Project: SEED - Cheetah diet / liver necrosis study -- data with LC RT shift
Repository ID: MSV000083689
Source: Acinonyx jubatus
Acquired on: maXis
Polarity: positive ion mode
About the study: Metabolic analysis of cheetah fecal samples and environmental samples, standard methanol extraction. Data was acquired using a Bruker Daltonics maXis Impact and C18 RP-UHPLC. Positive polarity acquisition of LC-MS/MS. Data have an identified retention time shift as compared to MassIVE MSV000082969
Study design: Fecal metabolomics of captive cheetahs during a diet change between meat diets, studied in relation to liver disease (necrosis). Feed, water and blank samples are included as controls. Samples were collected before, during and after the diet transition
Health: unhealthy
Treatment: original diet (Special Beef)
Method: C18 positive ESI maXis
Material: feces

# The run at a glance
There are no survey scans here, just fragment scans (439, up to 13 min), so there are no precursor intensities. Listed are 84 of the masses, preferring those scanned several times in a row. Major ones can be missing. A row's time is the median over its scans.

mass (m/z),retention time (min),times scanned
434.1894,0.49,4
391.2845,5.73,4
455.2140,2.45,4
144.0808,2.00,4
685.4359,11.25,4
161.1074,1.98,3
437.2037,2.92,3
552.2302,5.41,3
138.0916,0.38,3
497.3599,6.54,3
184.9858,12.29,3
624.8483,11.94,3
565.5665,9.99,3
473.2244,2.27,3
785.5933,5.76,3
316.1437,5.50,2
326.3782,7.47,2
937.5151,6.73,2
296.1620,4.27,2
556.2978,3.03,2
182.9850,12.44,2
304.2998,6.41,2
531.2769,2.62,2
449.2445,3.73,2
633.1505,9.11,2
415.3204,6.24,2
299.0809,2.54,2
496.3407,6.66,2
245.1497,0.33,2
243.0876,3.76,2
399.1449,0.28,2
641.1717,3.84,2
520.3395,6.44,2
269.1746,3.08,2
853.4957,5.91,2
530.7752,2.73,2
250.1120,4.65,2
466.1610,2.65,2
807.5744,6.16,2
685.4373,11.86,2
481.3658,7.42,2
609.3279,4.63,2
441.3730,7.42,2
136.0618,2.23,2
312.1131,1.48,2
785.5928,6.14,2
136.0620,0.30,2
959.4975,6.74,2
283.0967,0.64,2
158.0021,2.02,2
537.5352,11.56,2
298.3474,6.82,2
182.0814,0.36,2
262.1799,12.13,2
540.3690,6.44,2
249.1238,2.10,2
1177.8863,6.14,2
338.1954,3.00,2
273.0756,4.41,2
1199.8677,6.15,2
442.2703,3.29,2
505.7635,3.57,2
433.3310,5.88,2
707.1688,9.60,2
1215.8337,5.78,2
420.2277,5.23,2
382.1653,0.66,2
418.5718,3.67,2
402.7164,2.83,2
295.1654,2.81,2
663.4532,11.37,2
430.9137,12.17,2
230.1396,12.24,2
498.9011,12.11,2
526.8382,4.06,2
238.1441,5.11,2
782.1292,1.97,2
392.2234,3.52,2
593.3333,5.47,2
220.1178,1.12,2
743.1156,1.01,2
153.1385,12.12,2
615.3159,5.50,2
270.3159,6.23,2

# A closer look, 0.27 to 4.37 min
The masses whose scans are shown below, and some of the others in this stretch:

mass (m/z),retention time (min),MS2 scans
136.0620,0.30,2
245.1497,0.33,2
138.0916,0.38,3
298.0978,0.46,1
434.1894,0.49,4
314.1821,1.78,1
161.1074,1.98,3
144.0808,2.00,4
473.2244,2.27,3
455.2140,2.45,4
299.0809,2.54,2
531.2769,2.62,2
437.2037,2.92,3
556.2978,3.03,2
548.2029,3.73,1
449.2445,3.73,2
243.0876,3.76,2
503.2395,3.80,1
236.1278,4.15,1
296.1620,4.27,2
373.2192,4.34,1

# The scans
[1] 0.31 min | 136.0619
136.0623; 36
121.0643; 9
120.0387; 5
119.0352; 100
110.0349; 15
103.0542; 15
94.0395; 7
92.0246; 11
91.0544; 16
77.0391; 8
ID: Ion formula C5H6N5+; adduct and structure open. Class: Imidazopyrimidines. This scan alone may not settle the call.
Assigned peaks:
  92.0246: C4H2N3+ loss of CH4N2
  94.0395: C4H4N3+ loss of CH2N2
  119.0352: C5H3N4+ loss of NH3
  136.0623: C5H6N5+ precursor

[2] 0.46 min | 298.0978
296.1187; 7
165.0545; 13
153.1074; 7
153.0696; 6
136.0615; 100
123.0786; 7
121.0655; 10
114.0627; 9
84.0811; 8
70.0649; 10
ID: By mass alone: 121.0655 C8H9O+, 84.0811 C5H10N+, 70.0649 C4H8N+.

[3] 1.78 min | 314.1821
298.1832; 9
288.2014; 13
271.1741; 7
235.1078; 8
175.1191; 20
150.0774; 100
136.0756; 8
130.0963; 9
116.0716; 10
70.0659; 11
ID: By mass alone: 150.0774 C6H8N5+, 136.0756 C8H10NO+, 70.0659 C4H8N+. Formula candidates: C13H24N5O4+ 0.13.

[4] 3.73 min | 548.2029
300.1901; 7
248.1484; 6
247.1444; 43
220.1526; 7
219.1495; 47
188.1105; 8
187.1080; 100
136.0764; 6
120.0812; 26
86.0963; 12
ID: Tentative composition C29H30N3O8+. This scan alone may not settle the call.
Assigned peaks:
  86.0963: C5H12N+
  120.0812: C8H10N+
  136.0764: C8H10NO+
  187.1080: C8H15N2O3+
  219.1495: C13H19N2O+
  247.1444: C14H19N2O2+
Possible structures for C29H29N3O8 [M+H]+ (probability):
  CC(=O)NC1Cc2ccc(cc2)Oc2cc(ccc2O)CC(C(=O)O)N=C(O)C(Cc2ccc(O)cc2)N=C1O, p=11%
  CC(=O)NC1Cc2cccc(c2)Oc2cc(ccc2O)CC(C(=O)O)NC(=O)C(Cc2ccc(O)cc2)NC1=O, p=10%
  none of these, p=79%

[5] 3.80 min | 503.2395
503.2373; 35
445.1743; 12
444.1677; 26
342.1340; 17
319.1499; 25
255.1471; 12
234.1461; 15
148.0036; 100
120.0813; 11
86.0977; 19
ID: C21H40N2NaO8S+; most likely C21H40N2O8S as [M+Na]+. No structure assigned. Class: Fatty Acyls. This scan alone may not settle the call.
Assigned peaks:
  120.0813: C8H10N+
  234.1461: C12H21NNaO2+
  319.1499: C13H23N2O7+ loss of C8H17NaOS
  342.1340: C14H25NNaO5S+ loss of C7H15NO3
  444.1677: C18H31NNaO8S+ loss of C3H9N
  503.2373: C21H40N2NaO8S+ precursor
Possible structures for C21H40N2O8S [M+Na]+ (probability):
  C[N+](C)(C)CC(CC(=O)[O-])OC(=O)CCCCCCCCCCC(=O)NCCS(=O)(=O)O (in silico), p=18%
  none of these, p=82%

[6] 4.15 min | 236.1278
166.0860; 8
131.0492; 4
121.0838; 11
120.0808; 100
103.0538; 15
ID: Phe-C4:0, C13H17NO3, [M+H]+, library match (level 2). SMILES CCCC(=O)NC(Cc1ccccc1)C(=O)O.
Assigned peaks:
  103.0538: C8H7+ loss of C5H11NO3
  120.0808: C8H10N+ phenylalanine immonium
  131.0492: C9H7O+ loss of C4H11NO2
  166.0860: C9H12NO2+ (piece *NC(Cc1ccccc1)C(=O)O)

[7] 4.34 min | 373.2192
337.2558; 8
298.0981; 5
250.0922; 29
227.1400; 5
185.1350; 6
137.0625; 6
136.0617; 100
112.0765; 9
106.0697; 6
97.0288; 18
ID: By mass alone: 136.0617 C5H6N5+, 112.0765 C6H10NO+, 97.0288 C5H5O2+.

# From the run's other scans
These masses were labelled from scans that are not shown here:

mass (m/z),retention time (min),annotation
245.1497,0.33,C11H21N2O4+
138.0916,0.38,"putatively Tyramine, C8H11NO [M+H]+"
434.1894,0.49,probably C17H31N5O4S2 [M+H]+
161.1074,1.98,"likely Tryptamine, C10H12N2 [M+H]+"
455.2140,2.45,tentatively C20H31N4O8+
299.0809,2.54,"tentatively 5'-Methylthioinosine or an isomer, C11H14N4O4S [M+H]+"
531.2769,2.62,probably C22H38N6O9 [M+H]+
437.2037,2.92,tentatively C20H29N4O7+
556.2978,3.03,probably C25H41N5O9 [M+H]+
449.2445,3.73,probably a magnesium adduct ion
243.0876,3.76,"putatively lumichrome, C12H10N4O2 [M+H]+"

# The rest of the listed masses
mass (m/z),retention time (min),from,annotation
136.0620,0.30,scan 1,probably C5H6N5+
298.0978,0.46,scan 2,unlabelled
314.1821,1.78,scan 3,unlabelled
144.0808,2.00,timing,probably [M+H-NH3]+ of the molecule that gives 161.1074 (likely Tryptamine)
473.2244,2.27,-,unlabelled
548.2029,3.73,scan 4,tentatively C29H30N3O8+
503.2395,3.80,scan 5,probably C21H40N2O8S [M+Na]+
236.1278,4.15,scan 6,"putatively Phe-C4:0, C13H17NO3 [M+H]+"
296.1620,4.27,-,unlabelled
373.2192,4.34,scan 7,unlabelled

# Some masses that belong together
- At 1.98 min, 2 masses probably come from one molecule, likely Tryptamine (C10H12N2): 161.1074 [M+H]+ and 144.0808 [M+H-NH3]+.